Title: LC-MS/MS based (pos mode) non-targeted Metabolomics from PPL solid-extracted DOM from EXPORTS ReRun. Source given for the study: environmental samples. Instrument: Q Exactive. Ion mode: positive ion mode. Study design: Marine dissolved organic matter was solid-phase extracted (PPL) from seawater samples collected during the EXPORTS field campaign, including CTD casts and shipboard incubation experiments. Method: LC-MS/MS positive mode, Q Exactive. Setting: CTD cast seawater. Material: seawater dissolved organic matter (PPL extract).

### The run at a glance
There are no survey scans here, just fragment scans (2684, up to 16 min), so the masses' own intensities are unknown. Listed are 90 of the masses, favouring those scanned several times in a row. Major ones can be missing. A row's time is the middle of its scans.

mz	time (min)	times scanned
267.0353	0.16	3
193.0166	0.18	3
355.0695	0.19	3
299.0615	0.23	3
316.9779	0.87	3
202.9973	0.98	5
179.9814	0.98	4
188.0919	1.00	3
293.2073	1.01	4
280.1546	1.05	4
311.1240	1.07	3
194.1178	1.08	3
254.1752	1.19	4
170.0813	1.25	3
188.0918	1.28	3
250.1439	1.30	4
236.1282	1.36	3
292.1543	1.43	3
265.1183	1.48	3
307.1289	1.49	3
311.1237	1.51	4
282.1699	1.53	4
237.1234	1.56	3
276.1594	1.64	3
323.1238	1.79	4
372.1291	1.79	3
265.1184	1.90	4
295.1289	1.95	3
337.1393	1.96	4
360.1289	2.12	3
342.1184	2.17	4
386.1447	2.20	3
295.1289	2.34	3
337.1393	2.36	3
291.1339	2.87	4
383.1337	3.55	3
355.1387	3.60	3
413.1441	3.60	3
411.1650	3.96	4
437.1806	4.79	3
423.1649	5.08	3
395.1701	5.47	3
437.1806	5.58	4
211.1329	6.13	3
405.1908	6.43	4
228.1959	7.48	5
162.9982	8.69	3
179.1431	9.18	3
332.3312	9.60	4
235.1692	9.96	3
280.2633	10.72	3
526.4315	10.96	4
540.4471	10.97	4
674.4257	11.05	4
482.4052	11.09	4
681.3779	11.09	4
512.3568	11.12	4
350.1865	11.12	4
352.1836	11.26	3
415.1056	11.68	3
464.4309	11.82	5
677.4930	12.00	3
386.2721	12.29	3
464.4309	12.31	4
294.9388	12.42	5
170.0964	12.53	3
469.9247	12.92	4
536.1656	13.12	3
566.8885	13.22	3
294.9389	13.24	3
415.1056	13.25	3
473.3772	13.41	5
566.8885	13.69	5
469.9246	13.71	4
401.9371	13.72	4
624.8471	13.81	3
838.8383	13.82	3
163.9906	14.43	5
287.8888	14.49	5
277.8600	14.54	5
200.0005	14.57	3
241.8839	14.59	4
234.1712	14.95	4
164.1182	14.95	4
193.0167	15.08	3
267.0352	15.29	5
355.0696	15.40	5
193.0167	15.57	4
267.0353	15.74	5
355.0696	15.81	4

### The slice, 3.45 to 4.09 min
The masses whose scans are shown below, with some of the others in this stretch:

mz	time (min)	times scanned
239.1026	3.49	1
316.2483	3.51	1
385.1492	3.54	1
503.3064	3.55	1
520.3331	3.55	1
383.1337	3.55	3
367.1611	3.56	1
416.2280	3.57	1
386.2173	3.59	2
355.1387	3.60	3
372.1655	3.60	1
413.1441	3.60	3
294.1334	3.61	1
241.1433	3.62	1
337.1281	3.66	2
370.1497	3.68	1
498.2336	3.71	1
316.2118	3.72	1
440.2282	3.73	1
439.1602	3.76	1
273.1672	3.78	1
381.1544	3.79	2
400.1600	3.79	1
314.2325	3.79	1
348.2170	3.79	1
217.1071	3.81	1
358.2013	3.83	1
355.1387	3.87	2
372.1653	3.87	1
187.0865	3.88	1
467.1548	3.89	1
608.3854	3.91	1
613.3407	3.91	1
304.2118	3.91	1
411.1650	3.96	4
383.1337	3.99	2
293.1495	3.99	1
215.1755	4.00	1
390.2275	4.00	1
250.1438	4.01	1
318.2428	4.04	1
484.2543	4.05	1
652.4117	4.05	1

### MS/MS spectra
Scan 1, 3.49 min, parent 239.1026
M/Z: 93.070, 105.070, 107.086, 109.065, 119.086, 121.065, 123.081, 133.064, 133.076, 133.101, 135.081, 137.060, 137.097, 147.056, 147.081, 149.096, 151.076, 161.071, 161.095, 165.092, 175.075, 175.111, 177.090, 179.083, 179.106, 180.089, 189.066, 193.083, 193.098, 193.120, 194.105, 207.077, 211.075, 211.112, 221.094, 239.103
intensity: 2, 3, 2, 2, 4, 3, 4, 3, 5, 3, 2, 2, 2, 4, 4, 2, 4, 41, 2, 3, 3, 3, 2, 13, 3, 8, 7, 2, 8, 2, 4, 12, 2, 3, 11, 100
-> Ion C11H15N2O4+, likely [M+H]+ of C11H14N2O4; structure open.
Structure candidates for C11H14N2O4 [M+H]+, most likely first: 3-[5-(3-methoxy-3-oxopropyl)pyrazin-2-yl]propanoic acid, COC(=O)CCc1cnc(CCC(=O)O)cn1 (0.17); other (0.83)
Peak assignments: 239.103: C11H15N2O4+ precursor; 207.077: C10H11N2O3+ (loss of CH4O); 193.098: C10H13N2O2+ (loss of CH2O2); 189.066: C10H9N2O2+; 180.089: C9H12N2O2+•; 179.083: C9H11N2O2+ (loss of C2H4O2); 165.092: C10H13O2+ (loss of CH2N2O2); 161.071: C9H9N2O+ (loss of C2H6O3); 151.076: C9H11O2+ (loss of C2H4N2O2); 149.096: C10H13O+ (loss of CH2N2O3); 147.081: C10H11O+ (loss of CH4N2O3); 147.056: C8H7N2O+ (loss of C3H8O3); 137.097: C9H13O+; 137.060: C8H9O2+; 135.081: C9H11O+; 133.101: C10H13+; 133.076: C8H9N2+; 133.064: C9H9O+; 123.081: C8H11O+; 121.065: C8H9O+; 119.086: C9H11+; 109.065: C7H9O+; 107.086: C8H11+; 105.070: C8H9+; 93.070: C7H9+

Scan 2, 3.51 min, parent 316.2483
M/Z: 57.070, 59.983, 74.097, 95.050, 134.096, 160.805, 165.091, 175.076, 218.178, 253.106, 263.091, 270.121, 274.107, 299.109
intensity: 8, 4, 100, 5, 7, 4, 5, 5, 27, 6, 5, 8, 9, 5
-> Tentative composition C17H34NO4+.
Peak assignments: 165.091: C10H13O2+; 134.096: C9H12N+; 95.050: C6H7O+; 74.097: C4H12N+; 57.070: C4H9+

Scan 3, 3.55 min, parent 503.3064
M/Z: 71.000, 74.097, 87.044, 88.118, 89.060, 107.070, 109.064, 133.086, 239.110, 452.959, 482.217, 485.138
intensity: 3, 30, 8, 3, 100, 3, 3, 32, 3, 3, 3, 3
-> Likely undecaethylene glycol, OCCOCCOCCOCCOCCOCCOCCOCCOCCOCCOCCO (C22H46O12, [M+H]+). Class: Organooxygen compounds.
Structure candidates for C22H46O12 [M+H]+, most likely first: undecaethylene glycol, OCCOCCOCCOCCOCCOCCOCCOCCOCCOCCOCCO (0.83); other (0.17)
Peak assignments: 133.086: C6H13O3+ from *CCOCCOCCO; 89.060: C4H9O2+ from *CCOCCO; 87.044: C4H7O2+

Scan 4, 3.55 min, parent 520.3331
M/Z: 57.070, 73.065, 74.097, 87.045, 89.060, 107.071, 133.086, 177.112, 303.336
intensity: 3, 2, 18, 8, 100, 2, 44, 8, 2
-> Elutes with scan 3, and the two masses fit one molecule, C22H46O12, as [M+H]+ there and [M+NH4]+ here. That would make the ion C22H50NO12+.
Peak assignments: 177.112: C8H17O4+; 133.086: C6H13O3+; 89.060: C4H9O2+; 87.045: C4H7O2+

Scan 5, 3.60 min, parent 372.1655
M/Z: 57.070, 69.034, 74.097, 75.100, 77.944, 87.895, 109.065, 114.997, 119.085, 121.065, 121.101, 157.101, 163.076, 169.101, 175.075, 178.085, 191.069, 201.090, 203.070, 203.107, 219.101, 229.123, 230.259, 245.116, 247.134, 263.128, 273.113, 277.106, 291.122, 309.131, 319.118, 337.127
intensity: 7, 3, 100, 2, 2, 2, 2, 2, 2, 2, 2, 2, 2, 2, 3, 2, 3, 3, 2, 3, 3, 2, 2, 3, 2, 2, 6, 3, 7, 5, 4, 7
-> Ion formula C17H26NO8+; adduct and structure open.
Peak assignments: 319.118: C17H19O6+ (loss of 2 H2O + NH3); 273.113: C16H17O4+; 57.070: C4H9+

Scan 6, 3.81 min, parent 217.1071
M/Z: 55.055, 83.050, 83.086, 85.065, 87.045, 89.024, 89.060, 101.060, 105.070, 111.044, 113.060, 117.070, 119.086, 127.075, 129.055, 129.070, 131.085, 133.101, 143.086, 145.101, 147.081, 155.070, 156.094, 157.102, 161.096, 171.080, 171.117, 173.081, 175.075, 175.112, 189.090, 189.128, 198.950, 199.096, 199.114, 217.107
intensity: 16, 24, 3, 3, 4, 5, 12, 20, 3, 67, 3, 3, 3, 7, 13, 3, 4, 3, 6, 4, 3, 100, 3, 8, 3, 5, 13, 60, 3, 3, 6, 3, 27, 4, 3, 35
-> [M+H]+ of C10H16O5; best candidate, uncertain: Lactone G (AA-DEG), O=C1CCCCC(=O)OCCOCCO1.
Structure candidates for C10H16O5 [M+H]+, most likely first: Lactone G (AA-DEG), O=C1CCCCC(=O)OCCOCCO1 (0.51); other (0.49)
Peak assignments: 217.107: C10H17O5+ precursor; 173.081: C8H13O4+ (loss of C2H4O); 155.070: C8H11O3+ (loss of C2H6O2); 129.055: C6H9O3+ (loss of C4H8O2); 127.075: C7H11O2+ (loss of C3H6O3); 111.044: C6H7O2+; 101.060: C5H9O2+; 89.060: C4H9O2+; 89.024: C3H5O3+; 83.050: C5H7O+; 55.055: C4H7+

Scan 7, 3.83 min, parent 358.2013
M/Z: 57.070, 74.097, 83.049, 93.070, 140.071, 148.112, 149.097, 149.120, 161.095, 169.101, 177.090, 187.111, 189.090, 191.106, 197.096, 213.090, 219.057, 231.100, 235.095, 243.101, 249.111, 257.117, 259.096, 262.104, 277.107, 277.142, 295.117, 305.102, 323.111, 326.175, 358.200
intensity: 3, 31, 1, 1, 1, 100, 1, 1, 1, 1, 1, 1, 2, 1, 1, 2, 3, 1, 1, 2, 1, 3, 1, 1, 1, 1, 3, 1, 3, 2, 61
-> Tentative composition C21H28NO4+.
Peak assignments: 358.200: C21H28NO4+ precursor; 148.112: C10H14N+; 74.097: C4H12N+

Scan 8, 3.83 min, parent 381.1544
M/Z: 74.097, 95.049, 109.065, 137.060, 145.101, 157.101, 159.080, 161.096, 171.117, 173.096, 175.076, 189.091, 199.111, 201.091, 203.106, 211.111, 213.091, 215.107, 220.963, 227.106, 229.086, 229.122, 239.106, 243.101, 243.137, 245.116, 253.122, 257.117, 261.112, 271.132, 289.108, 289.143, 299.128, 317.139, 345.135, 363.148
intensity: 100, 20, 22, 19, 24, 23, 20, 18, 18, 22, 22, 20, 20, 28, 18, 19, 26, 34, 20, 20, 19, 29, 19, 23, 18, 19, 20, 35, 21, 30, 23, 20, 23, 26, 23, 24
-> Ion C19H25O8+, likely [M+H]+ of C19H24O8; structure open.
Peak assignments: 345.135: C19H21O6+ (loss of 2 H2O); 317.139: C18H21O5+ (loss of CH2O2 + H2O); 299.128: C18H19O4+; 289.143: C17H21O4+ (loss of C2H4O4); 289.108: C16H17O5+ (loss of C3H8O3); 261.112: C15H17O4+; 243.101: C15H15O3+; 229.122: C15H17O2+; 229.086: C14H13O3+; 215.107: C14H15O2+; 213.091: C14H13O2+; 211.111: C15H15O+; 201.091: C13H13O2+; 199.111: C14H15O+; 189.091: C12H13O2+; 175.076: C11H11O2+; 173.096: C12H13O+; 171.117: C13H15+; 161.096: C11H13O+; 159.080: C11H11O+; 157.101: C12H13+; 145.101: C11H13+; 137.060: C8H9O2+; 109.065: C7H9O+; 95.049: C6H7O+

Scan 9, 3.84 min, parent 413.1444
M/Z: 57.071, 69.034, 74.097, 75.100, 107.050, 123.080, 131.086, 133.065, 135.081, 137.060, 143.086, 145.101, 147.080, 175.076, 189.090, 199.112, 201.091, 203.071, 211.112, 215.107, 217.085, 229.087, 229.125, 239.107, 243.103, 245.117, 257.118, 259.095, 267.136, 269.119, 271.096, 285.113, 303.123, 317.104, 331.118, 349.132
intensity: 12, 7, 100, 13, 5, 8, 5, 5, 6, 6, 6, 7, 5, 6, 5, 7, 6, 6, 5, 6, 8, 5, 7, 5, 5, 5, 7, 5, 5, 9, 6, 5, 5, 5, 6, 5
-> Ion C19H25O10+, likely [M+H]+ of C19H24O10; structure open. Much of the strong signal is not assigned to this ion.

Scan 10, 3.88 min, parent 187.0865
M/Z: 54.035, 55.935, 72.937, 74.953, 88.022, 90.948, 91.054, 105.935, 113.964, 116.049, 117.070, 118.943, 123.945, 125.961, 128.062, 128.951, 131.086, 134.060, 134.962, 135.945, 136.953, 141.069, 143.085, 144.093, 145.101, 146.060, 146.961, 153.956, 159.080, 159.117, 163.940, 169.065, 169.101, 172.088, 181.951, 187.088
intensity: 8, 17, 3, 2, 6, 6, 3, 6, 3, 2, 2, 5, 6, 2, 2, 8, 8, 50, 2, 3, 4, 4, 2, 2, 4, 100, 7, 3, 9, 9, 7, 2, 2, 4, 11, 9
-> Ion formula C11H11N2O+; adduct and structure open.
Peak assignments: 187.088: C11H11N2O+ precursor; 146.060: C9H8NO+ (loss of C2H3N); 134.060: C8H8NO+ (loss of C3H3N); 131.086: C10H11+ (loss of CN2O); 54.035: C3H4N+

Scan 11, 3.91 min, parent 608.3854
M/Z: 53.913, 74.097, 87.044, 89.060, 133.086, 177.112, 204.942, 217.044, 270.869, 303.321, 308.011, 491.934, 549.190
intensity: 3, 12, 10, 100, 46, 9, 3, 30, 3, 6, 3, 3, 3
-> Ion formula C26H58NO14+; adduct and structure open. Class: Organooxygen compounds.
Peak assignments: 177.112: C8H17O4+; 133.086: C6H13O3+; 89.060: C4H9O2+; 87.044: C4H7O2+

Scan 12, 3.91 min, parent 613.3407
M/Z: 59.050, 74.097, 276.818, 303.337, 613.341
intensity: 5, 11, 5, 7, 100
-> Ion formula C26H54NaO14+; adduct and structure open. This ion alone may not settle the call.

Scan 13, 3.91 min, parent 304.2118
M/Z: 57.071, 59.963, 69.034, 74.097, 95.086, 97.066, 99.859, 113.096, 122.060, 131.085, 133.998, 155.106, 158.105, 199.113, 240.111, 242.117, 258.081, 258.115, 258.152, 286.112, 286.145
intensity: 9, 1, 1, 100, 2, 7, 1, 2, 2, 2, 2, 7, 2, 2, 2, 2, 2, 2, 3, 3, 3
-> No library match. Formula candidates: C15H30NO5+ 0.54. If C15H30NO5+: fragment formulas: 155.106 C9H15O2+, 97.066 C6H9O+, 74.097 C4H12N+, 57.071 C4H9+.

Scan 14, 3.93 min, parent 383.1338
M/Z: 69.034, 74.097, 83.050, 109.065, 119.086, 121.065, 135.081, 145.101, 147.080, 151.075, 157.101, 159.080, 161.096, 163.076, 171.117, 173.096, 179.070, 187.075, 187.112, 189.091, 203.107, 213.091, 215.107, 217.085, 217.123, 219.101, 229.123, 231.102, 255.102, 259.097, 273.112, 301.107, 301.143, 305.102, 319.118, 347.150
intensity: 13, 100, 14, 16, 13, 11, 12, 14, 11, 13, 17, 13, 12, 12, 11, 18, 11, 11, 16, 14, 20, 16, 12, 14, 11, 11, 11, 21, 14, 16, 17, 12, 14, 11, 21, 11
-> Ion C18H23O9+, likely [M+H]+ of C18H22O9; structure open.
Peak assignments: 319.118: C17H19O6+ (loss of CH2O2 + H2O); 305.102: C16H17O6+ (loss of C2H6O3); 301.107: C17H17O5+; 273.112: C16H17O4+; 259.097: C15H15O4+; 255.102: C16H15O3+; 231.102: C14H15O3+; 229.123: C15H17O2+; 219.101: C13H15O3+; 217.123: C14H17O2+; 215.107: C14H15O2+; 213.091: C14H13O2+; 203.107: C13H15O2+; 189.091: C12H13O2+; 187.112: C13H15O+; 187.075: C12H11O2+; 179.070: C10H11O3+; 173.096: C12H13O+; 171.117: C13H15+; 163.076: C10H11O2+; 161.096: C11H13O+; 159.080: C11H11O+; 157.101: C12H13+; 151.075: C9H11O2+; 147.080: C10H11O+; 145.101: C11H13+; 135.081: C9H11O+; 121.065: C8H9O+; 119.086: C9H11+; 109.065: C7H9O+; 83.050: C5H7O+; 69.034: C4H5O+

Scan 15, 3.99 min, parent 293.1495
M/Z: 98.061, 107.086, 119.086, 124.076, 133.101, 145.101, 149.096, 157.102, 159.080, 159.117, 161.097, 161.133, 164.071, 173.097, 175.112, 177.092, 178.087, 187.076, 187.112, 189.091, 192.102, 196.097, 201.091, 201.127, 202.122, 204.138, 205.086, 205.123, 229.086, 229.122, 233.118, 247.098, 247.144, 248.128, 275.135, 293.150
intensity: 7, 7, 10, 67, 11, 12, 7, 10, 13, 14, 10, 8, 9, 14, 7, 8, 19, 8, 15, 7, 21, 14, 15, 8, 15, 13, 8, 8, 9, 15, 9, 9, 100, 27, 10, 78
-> Tentative composition C15H21N2O4+.
Structure candidates for C15H20N2O4 [M+H]+, most likely first: Epiderstatin, CC1CC(C)C(O)=NC1=CC(=O)CC1CC(=O)N=C(O)C1 (0.37); other (0.63)
Peak assignments: 293.150: C15H21N2O4+ precursor; 247.144: C14H19N2O2+ (loss of CH2O2); 247.098: C14H15O4+ (loss of CH6N2); 233.118: C14H17O3+ (loss of CH4N2O); 229.086: C14H13O3+; 205.123: C13H17O2+ (loss of C2H4N2O2); 205.086: C12H13O3+ (loss of C3H8N2O); 204.138: C13H18NO+ (loss of C2H3NO3); 202.122: C13H16NO+ (loss of C2H5NO3); 201.091: C13H13O2+ (loss of C2H8N2O2); 196.097: C10H14NO3+ (loss of C5H7NO); 192.102: C11H14NO2+; 189.091: C12H13O2+; 187.112: C13H15O+; 187.076: C12H11O2+; 178.087: C10H12NO2+; 177.092: C11H13O2+; 175.112: C12H15O+; 173.097: C12H13O+; 164.071: C9H10NO2+; 161.133: C12H17+; 161.097: C11H13O+; 159.117: C12H15+; 159.080: C11H11O+; 157.102: C12H13+; 149.096: C10H13O+; 145.101: C11H13+; 133.101: C10H13+; 124.076: C7H10NO+; 119.086: C9H11+; 107.086: C8H11+; 98.061: C5H8NO+

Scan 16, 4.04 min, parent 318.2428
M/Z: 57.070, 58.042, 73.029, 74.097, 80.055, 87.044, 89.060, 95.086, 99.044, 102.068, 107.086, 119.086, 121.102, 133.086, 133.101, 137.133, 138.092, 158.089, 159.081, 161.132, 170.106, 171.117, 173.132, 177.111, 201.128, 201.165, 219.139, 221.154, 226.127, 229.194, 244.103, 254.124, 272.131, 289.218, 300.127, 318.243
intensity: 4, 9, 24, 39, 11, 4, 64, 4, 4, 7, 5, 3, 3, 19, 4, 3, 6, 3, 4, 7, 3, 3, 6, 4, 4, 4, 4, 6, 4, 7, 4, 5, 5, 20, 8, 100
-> Tentative composition C20H32NO2+.
Peak assignments: 318.243: C20H32NO2+ precursor; 289.218: C19H29O2+ (loss of CH3N); 221.154: C14H21O2+ (loss of C6H11N); 219.139: C14H19O2+ (loss of C6H13N); 201.165: C15H21+; 201.128: C14H17O+; 173.132: C13H17+; 171.117: C13H15+; 161.132: C12H17+; 159.081: C11H11O+; 138.092: C8H12NO+; 137.133: C10H17+; 133.101: C10H13+; 121.102: C9H13+; 119.086: C9H11+; 107.086: C8H11+; 99.044: C5H7O2+; 95.086: C7H11+; 87.044: C4H7O2+; 74.097: C4H12N+; 73.029: C3H5O2+; 57.070: C4H9+

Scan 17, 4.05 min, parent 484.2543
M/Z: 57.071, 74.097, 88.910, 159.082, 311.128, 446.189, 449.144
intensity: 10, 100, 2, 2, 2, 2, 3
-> Tentative composition C24H38NO9+.
Structure candidates for C24H34O9 [M+NH4]+, most likely first: T-2 TOXIN, CC(=O)OCC12CC(OC(=O)CC(C)C)C(C)=CC1OC1C(O)C(OC(C)=O)C2(C)C12CO2 (0.26); other (0.74)
Peak assignments: 74.097: C4H12N+; 57.071: C4H9+

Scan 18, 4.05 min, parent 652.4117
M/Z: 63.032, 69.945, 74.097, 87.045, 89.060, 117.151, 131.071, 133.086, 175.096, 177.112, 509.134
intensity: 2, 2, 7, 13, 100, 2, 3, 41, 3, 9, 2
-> Tentative composition C28H62NO15+. Class: Organooxygen compounds.
Peak assignments: 177.112: C8H17O4+; 133.086: C6H13O3+; 89.060: C4H9O2+; 87.045: C4H7O2+

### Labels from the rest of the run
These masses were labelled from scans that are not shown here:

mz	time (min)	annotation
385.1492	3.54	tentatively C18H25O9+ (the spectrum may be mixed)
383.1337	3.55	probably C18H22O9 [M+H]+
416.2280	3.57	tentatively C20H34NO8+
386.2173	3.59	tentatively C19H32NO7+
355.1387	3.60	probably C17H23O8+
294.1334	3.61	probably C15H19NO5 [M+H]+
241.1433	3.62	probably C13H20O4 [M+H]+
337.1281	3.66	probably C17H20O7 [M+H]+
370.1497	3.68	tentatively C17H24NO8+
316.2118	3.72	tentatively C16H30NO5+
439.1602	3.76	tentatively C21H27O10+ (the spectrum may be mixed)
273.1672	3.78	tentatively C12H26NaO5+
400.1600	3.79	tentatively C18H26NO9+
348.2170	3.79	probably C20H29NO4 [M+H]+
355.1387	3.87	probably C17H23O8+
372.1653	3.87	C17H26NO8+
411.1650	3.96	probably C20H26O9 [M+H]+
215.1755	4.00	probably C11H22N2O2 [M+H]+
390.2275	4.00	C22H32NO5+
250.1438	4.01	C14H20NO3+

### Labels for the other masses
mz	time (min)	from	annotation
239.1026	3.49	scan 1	probably C11H14N2O4 [M+H]+
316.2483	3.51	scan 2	tentatively C17H34NO4+
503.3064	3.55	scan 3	likely undecaethylene glycol, C22H46O12 [M+H]+, usually a lab contaminant
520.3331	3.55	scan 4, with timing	probably [M+NH4]+ of the molecule that gives 503.3064 (likely undecaethylene glycol), usually a lab contaminant
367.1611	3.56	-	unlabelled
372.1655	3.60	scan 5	C17H26NO8+
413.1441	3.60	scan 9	probably C19H24O10 [M+H]+ (the spectrum may be mixed)
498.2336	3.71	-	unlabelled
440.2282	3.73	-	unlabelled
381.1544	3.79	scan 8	probably C19H24O8 [M+H]+
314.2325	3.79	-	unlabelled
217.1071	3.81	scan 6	tentatively Lactone G (AA-DEG), C10H16O5 [M+H]+, usually a lab contaminant
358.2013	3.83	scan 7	tentatively C21H28NO4+
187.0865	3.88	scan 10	C11H11N2O+
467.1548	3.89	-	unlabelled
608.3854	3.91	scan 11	C26H58NO14+
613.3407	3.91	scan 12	probably C26H54NaO14+
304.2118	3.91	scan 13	unlabelled
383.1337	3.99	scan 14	probably C18H22O9 [M+H]+
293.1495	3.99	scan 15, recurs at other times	tentatively C15H21N2O4+ (perhaps background, or a peak's tail)
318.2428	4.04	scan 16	tentatively C20H32NO2+
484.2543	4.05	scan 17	tentatively C24H38NO9+
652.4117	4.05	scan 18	tentatively C28H62NO15+

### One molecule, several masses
- At 3.55 min, 2 masses probably come from one molecule, likely undecaethylene glycol (C22H46O12), usually a lab contaminant: 503.3064 [M+H]+ and 520.3331 [M+NH4]+.